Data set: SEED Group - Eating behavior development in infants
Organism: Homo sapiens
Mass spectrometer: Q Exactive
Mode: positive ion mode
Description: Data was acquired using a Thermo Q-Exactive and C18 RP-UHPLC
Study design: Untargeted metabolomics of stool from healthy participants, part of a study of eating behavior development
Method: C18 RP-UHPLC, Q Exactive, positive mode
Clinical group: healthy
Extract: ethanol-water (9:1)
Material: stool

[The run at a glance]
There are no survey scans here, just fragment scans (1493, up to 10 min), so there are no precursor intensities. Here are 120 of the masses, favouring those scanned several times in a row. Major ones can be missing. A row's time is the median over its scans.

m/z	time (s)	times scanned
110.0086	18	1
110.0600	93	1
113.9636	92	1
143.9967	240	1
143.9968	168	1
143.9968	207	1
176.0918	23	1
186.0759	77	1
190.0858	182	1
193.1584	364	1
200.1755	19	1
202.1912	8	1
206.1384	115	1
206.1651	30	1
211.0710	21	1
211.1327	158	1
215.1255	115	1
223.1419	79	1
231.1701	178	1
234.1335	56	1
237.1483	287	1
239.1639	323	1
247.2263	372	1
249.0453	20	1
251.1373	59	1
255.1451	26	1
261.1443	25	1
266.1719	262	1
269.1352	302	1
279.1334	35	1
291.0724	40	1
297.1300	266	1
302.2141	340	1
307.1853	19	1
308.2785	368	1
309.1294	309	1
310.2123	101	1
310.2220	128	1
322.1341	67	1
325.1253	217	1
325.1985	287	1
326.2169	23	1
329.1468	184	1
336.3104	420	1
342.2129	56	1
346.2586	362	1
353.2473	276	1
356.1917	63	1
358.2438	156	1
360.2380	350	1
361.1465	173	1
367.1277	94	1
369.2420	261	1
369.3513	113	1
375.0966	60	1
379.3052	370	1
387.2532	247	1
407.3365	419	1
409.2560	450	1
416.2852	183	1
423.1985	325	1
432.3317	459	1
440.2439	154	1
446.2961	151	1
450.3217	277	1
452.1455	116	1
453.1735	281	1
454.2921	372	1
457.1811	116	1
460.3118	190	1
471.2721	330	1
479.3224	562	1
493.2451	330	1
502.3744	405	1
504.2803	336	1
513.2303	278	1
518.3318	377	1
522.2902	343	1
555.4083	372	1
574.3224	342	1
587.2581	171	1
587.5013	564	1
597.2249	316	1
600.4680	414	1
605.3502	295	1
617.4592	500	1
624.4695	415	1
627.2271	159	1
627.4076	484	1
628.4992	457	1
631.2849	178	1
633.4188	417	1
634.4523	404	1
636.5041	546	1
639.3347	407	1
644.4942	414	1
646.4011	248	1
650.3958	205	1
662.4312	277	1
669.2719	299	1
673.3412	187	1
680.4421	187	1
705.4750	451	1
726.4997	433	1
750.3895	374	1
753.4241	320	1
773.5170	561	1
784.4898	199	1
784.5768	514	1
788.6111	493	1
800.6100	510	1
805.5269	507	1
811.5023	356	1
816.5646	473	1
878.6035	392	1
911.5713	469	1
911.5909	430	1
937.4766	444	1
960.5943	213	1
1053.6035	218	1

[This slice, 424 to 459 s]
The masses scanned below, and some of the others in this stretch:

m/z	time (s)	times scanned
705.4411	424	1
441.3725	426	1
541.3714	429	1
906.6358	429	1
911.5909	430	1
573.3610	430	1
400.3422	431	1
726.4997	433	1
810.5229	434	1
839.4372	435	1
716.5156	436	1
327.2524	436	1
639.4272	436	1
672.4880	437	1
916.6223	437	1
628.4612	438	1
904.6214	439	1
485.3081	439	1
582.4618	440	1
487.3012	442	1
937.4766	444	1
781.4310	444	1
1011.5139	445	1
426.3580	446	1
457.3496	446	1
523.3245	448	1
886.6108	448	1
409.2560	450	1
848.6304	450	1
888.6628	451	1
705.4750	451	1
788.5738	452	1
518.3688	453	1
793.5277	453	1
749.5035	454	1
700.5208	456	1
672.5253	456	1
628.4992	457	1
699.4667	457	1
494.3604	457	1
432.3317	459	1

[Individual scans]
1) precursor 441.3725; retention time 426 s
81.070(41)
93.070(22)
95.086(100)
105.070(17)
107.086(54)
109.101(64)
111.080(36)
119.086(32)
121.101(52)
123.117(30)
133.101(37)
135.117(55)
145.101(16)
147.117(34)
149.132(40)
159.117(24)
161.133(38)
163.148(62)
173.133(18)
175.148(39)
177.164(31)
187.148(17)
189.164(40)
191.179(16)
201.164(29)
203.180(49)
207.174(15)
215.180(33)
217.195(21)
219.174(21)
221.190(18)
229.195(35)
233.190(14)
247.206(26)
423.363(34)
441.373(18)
Composition C30H49O2+; not identified further. (p = 1.00). Likely class: Prenol lipids.
Peaks:
81.070: C6H9+
93.070: C7H9+
95.086: C7H11+
105.070: C8H9+
107.086: C8H11+
109.101: C8H13+
111.080: C7H11O+
119.086: C9H11+
121.101: C9H13+
123.117: C9H15+
135.117: C10H15+
145.101: C11H13+
147.117: C11H15+
149.132: C11H17+
159.117: C12H15+
161.133: C12H17+
163.148: C12H19+
173.133: C13H17+
175.148: C13H19+
177.164: C13H21+
187.148: C14H19+
189.164: C14H21+
191.179: C14H23+
201.164: C15H21+
203.180: C15H23+
207.174: C14H23O+
215.180: C16H23+
217.195: C16H25+
219.174: C15H23O+
221.190: C15H25O+
229.195: C17H25+
233.190: C16H25O+
247.206: C17H27O+
423.363: C30H47O+
441.373: C30H49O2+ (precursor)

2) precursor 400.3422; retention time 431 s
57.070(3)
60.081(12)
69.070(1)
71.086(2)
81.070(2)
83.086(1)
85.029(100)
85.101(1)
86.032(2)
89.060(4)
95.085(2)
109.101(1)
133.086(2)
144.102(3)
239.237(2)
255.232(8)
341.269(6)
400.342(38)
Composition C23H46NO4+; not identified further. (p = 1.00). Likely class: Fatty Acyls.
Peaks:
60.081: C3H10N+
85.029: C4H5O2+
255.232: C16H31O2+
341.269: C20H37O4+
400.342: C23H46NO4+ (precursor)

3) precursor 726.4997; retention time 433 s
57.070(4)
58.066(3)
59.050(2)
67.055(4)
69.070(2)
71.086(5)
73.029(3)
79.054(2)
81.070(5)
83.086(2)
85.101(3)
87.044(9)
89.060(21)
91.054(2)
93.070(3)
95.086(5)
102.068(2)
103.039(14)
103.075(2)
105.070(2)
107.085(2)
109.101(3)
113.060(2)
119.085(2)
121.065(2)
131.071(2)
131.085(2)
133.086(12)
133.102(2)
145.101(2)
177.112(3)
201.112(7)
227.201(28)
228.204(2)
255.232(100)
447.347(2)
C36H72NO13+; most likely C36H68O13 as [M+NH4]+. No structure assigned. (p = 0.95).
Peaks:
57.070: C4H9+
67.055: C5H7+
71.086: C5H11+
81.070: C6H9+
87.044: C4H7O2+
89.060: C4H9O2+
95.086: C7H11+
103.039: C4H7O3+
201.112: C10H17O4+
227.201: C14H27O2+
255.232: C16H31O2+

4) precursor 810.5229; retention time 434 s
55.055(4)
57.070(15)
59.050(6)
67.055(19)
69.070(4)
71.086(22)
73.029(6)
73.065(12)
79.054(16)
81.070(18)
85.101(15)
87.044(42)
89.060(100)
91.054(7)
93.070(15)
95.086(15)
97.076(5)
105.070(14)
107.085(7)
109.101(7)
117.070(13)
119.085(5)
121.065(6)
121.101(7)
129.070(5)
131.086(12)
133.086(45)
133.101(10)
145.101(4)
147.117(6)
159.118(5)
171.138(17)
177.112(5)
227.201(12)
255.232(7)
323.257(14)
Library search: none. Formula: undetermined. Fragments with one fitting formula: 171.138 C10H19O2+, 147.117 C11H15+, 131.086 C10H11+, 121.101 C9H13+, 121.065 C8H9O+, 119.085 C9H11+, 117.070 C9H9+, 109.101 C8H13+, 107.085 C8H11+, 105.070 C8H9+, 95.086 C7H11+, 93.070 C7H9+, 91.054 C7H7+, 89.060 C4H9O2+, 87.044 C4H7O2+, 85.101 C6H13+, 81.070 C6H9+, 79.054 C6H7+, 73.065 C4H9O+, 73.029 C3H5O2+, 71.086 C5H11+, 67.055 C5H7+, 59.050 C3H7O+, 57.070 C4H9+. Often a marker: 89.060 (polyethylene glycol unit); isomers are possible.

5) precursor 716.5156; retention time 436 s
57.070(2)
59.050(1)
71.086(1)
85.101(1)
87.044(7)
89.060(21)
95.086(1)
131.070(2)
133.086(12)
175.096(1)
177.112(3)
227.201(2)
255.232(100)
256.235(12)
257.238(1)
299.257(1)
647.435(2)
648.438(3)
C35H74NO13+; most likely C35H70O13 as [M+NH4]+. No structure assigned. (p = 0.91).
Peaks:
87.044: C4H7O2+
89.060: C4H9O2+
255.232: C16H31O2+

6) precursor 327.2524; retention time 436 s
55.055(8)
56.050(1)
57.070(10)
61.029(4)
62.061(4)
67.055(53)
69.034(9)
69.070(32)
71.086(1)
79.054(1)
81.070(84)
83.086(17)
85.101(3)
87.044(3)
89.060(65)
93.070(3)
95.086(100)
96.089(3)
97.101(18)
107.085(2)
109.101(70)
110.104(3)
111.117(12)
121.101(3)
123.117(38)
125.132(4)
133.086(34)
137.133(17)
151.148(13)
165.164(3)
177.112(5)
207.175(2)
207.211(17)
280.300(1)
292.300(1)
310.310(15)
C19H35O4+; most likely C19H34O4 as [M+H]+. No structure assigned. (p = 0.94).
Peaks:
55.055: C4H7+
57.070: C4H9+
67.055: C5H7+
69.034: C4H5O+
69.070: C5H9+
81.070: C6H9+
83.086: C6H11+
95.086: C7H11+
97.101: C7H13+
109.101: C8H13+
111.117: C8H15+
123.117: C9H15+
125.132: C9H17+
137.133: C10H17+
151.148: C11H19+
207.211: C15H27+

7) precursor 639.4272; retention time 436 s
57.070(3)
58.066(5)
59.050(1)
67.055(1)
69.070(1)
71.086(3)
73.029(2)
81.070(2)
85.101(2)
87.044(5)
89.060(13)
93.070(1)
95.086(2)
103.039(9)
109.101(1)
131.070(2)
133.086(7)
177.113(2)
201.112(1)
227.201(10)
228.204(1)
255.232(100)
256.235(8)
Tentative composition C32H63O12+. (p = 0.54).
Peaks:
87.044: C4H7O2+
89.060: C4H9O2+
103.039: C4H7O3+
227.201: C14H27O2+
255.232: C16H31O2+
Possible structures for C32H62O12 [M+H]+ (probability):
CCCCCCCCCCCCCC(=O)OCCOCCOCCOCCOCCOCCOCCOCCOCC(=O)O (in silico): 0.15
not listed: 0.85

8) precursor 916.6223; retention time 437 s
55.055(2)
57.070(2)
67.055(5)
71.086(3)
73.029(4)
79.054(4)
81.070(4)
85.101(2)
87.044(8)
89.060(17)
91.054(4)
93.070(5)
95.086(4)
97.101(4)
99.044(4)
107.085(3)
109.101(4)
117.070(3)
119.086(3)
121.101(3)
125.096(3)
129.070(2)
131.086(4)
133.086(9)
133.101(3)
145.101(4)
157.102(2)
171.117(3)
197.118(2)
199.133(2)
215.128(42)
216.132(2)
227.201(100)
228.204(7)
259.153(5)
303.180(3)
C45H90NO17+; most likely C45H86O17 as [M+NH4]+. No structure assigned. (p = 0.77).
Peaks:
67.055: C5H7+
81.070: C6H9+
87.044: C4H7O2+
89.060: C4H9O2+
91.054: C7H7+
93.070: C7H9+
95.086: C7H11+
145.101: C11H13+
215.128: C11H19O4+
227.201: C14H27O2+
Possible structures for C45H86O17 [M+NH4]+ (probability):
CCCCCCCCCCCC(=O)OCCOCCOCCOCCOCCOCCOCCOCCOCCOCCOCCOCCOC(=O)CCCCCCCC(=O)O (in silico): 0.15
not listed: 0.85

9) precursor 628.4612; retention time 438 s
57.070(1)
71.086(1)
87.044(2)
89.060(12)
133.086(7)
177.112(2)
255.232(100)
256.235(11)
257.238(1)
C31H66NO11+; most likely C31H62O11 as [M+NH4]+. No structure assigned. (p = 0.98).
Peaks:
89.060: C4H9O2+
255.232: C16H31O2+
Possible structures for C31H62O11 [M+NH4]+ (probability):
CCCCCCCCCCCCCC(=O)OCCOCCOCCOCC(O)COCCOCCOCCOCCO (in silico): 0.07
CCCCCCCCCCCCCC(=O)OCCOCCOCCOCCOCC(O)COCCOCCOCCO (in silico): 0.06
not listed: 0.87

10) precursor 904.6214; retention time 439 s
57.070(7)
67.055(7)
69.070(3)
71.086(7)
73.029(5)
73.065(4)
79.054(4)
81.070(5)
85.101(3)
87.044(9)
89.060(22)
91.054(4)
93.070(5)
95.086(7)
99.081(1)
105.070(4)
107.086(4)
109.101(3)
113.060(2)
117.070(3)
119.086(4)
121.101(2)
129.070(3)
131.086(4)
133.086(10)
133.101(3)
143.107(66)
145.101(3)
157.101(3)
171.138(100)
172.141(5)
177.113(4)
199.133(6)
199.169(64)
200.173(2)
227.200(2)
C44H90NO17+; most likely C44H86O17 as [M+NH4]+. No structure assigned. (p = 0.92).
Peaks:
57.070: C4H9+
67.055: C5H7+
71.086: C5H11+
73.029: C3H5O2+
81.070: C6H9+
87.044: C4H7O2+
89.060: C4H9O2+
93.070: C7H9+
95.086: C7H11+
105.070: C8H9+
131.086: C10H11+
143.107: C8H15O2+
171.138: C10H19O2+
199.133: C11H19O3+
199.169: C12H23O2+

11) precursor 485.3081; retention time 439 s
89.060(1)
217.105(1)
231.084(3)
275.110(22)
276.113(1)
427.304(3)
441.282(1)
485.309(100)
C24H46NaO8+; most likely C24H46O8 as [M+Na]+. No structure assigned. (p = 0.91). Likely class: Carboxylic acids and derivatives.
Peaks:
231.084: C8H16NaO6+
275.110: C10H20NaO7+
427.304: C22H44NaO6+
485.309: C24H46NaO8+ (precursor)
Possible structures for C24H46O8 [M+Na]+ (probability):
CCCCCCCCCCCCCC(=O)OCCOCCOCCOCCOCC(=O)O (in silico): 0.21
not listed: 0.79

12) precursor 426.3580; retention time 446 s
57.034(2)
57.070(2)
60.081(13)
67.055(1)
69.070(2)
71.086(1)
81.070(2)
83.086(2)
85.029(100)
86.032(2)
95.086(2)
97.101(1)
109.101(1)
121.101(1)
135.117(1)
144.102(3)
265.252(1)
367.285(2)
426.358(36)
Composition C25H48NO4+; not identified further. (p = 1.00). Likely class: Fatty Acyls.
Peaks:
60.081: C3H10N+
85.029: C4H5O2+
426.358: C25H48NO4+ (precursor)

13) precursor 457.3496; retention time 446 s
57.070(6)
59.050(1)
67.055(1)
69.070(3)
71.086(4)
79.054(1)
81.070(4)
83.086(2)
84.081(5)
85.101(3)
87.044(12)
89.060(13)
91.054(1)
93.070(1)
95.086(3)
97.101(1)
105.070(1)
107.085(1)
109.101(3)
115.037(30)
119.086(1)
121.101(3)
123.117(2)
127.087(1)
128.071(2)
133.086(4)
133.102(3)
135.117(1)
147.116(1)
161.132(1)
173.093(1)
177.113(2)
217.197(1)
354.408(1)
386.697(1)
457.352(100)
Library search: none. Formula: undetermined. Fragments with one fitting formula: 128.071 C6H10NO2+, 123.117 C9H15+, 121.101 C9H13+, 109.101 C8H13+, 95.086 C7H11+, 89.060 C4H9O2+, 87.044 C4H7O2+, 85.101 C6H13+, 84.081 C5H10N+, 83.086 C6H11+, 81.070 C6H9+, 71.086 C5H11+, 69.070 C5H9+, 57.070 C4H9+. Often a marker: 89.060 (polyethylene glycol unit), 84.081 (lysine or pipecolate immonium); isomers are possible.

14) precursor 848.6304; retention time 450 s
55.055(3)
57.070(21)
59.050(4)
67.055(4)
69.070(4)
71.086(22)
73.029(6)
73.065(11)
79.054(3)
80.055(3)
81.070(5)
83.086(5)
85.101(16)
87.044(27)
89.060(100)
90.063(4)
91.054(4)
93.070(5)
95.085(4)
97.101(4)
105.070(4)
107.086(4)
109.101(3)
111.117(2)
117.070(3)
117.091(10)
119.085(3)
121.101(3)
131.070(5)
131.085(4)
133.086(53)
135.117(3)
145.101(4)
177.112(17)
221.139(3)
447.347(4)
C42H90NO15+; most likely C42H86O15 as [M+NH4]+. No structure assigned. (p = 0.94). Likely class: Organooxygen compounds.
Peaks:
57.070: C4H9+
59.050: C3H7O+
67.055: C5H7+
69.070: C5H9+
71.086: C5H11+
73.029: C3H5O2+
73.065: C4H9O+
81.070: C6H9+
83.086: C6H11+
85.101: C6H13+
87.044: C4H7O2+
89.060: C4H9O2+
93.070: C7H9+
97.101: C7H13+
117.091: C6H13O2+
131.070: C6H11O3+
177.112: C8H17O4+
447.347: C28H47O4+

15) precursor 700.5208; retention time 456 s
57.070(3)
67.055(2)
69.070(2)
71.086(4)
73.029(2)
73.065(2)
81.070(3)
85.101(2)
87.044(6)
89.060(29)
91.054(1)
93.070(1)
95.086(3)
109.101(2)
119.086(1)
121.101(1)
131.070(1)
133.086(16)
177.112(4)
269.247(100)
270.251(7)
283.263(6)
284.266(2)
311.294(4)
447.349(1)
C35H74NO12+; most likely C35H70O12 as [M+NH4]+. No structure assigned. (p = 0.92). Likely class: Fatty Acyls.
Peaks:
87.044: C4H7O2+
89.060: C4H9O2+
177.112: C8H17O4+
269.247: C17H33O2+
283.263: C18H35O2+
Possible structures for C35H70O12 [M+NH4]+ (probability):
CCCCCCCCCCCCCCC(=O)OCCOCCOCCOCCOCCOCCOCCOCCOCCOCCO (in silico): 0.16
CC(C)CCCCCCCCCCCC(=O)OCCOCCOCCOCCOCCOCCOCCOCCOCCOCCO (in silico): 0.03
not listed: 0.81

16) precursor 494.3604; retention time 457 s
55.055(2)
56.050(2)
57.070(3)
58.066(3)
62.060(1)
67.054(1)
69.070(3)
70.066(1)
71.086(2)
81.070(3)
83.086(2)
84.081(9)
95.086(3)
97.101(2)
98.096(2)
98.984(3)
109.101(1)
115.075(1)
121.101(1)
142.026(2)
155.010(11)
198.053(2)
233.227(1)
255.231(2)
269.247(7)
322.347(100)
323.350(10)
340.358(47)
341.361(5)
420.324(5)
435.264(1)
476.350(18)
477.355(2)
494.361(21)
C25H52NO6P, [M+H]+: LPE O-20:1 or an isomer (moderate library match).
Peaks:
155.010: C3H8O5P+
198.053: C5H13NO5P+
322.347: C22H44N+
340.358: C22H46NO+
420.324: C22H47NO4P+
476.350: C25H51NO5P+
494.361: C25H53NO6P+ (precursor)

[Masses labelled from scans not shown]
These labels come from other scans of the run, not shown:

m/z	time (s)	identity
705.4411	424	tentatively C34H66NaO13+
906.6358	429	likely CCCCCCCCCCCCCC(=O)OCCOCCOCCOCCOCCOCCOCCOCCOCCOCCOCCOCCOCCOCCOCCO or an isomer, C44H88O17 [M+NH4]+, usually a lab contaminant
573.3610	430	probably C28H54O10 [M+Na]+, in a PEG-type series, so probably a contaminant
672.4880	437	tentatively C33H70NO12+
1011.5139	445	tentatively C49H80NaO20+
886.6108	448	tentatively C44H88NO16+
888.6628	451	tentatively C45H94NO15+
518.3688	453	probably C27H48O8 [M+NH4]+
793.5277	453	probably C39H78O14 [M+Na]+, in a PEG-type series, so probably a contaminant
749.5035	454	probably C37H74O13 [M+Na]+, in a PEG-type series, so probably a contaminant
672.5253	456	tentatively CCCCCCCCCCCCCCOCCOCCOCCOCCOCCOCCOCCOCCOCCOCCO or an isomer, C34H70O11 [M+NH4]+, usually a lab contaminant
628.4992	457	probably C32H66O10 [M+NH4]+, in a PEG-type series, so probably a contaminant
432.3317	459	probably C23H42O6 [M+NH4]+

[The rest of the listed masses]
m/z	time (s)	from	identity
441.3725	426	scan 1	C30H49O2+
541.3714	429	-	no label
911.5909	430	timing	probably [M+Na]+ of the molecule that gives 906.6358 (C44H88O17), usually a lab contaminant
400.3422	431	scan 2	C23H46NO4+
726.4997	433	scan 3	probably C36H68O13 [M+NH4]+
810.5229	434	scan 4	no label
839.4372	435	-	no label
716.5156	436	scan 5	probably C35H70O13 [M+NH4]+
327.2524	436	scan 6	probably C19H34O4 [M+H]+
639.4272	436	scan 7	tentatively C32H63O12+
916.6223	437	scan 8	probably C45H86O17 [M+NH4]+
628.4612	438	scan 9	probably C31H62O11 [M+NH4]+
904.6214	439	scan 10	probably C44H86O17 [M+NH4]+
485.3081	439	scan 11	probably C24H46O8 [M+Na]+, in a PEG-type series, so probably a contaminant
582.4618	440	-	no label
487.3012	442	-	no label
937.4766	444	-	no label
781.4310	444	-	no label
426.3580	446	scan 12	C25H48NO4+
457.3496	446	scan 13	no label
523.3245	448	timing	probably [M+Na]+ of the molecule that gives 518.3688 (C27H48O8)
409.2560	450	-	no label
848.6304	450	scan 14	probably C42H86O15 [M+NH4]+
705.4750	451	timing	probably [M+Na]+ of the molecule that gives 700.5208 (C35H70O12)
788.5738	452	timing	probably [M+NH4]+ of the molecule that gives 793.5277 (C39H78O14), in a PEG-type series, so probably a contaminant
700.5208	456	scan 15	probably C35H70O12 [M+NH4]+
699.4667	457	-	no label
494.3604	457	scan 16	tentatively LPE O-20:1 or an isomer, C25H52NO6P [M+H]+

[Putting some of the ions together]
- At 429 s, 2 masses probably come from one molecule, likely CCCCCCCCCCCCCC(=O)OCCOCCOCCOCCOCCOCCOCCOCCOCCOCCOCCOCCOCCOCCOCCO or an isomer (C44H88O17), usually a lab contaminant: 906.6358 [M+NH4]+ and 911.5909 [M+Na]+.
- At 453 s, 2 masses probably come from one molecule, C27H48O8: 518.3688 [M+NH4]+ and 523.3245 [M+Na]+.
- At 453 s, 2 masses probably come from one molecule, C39H78O14, in a PEG-type series, so probably a contaminant: 793.5277 [M+Na]+ and 788.5738 [M+NH4]+.
- At 456 s, 2 masses probably come from one molecule, C35H70O12: 700.5208 [M+NH4]+ and 705.4750 [M+Na]+.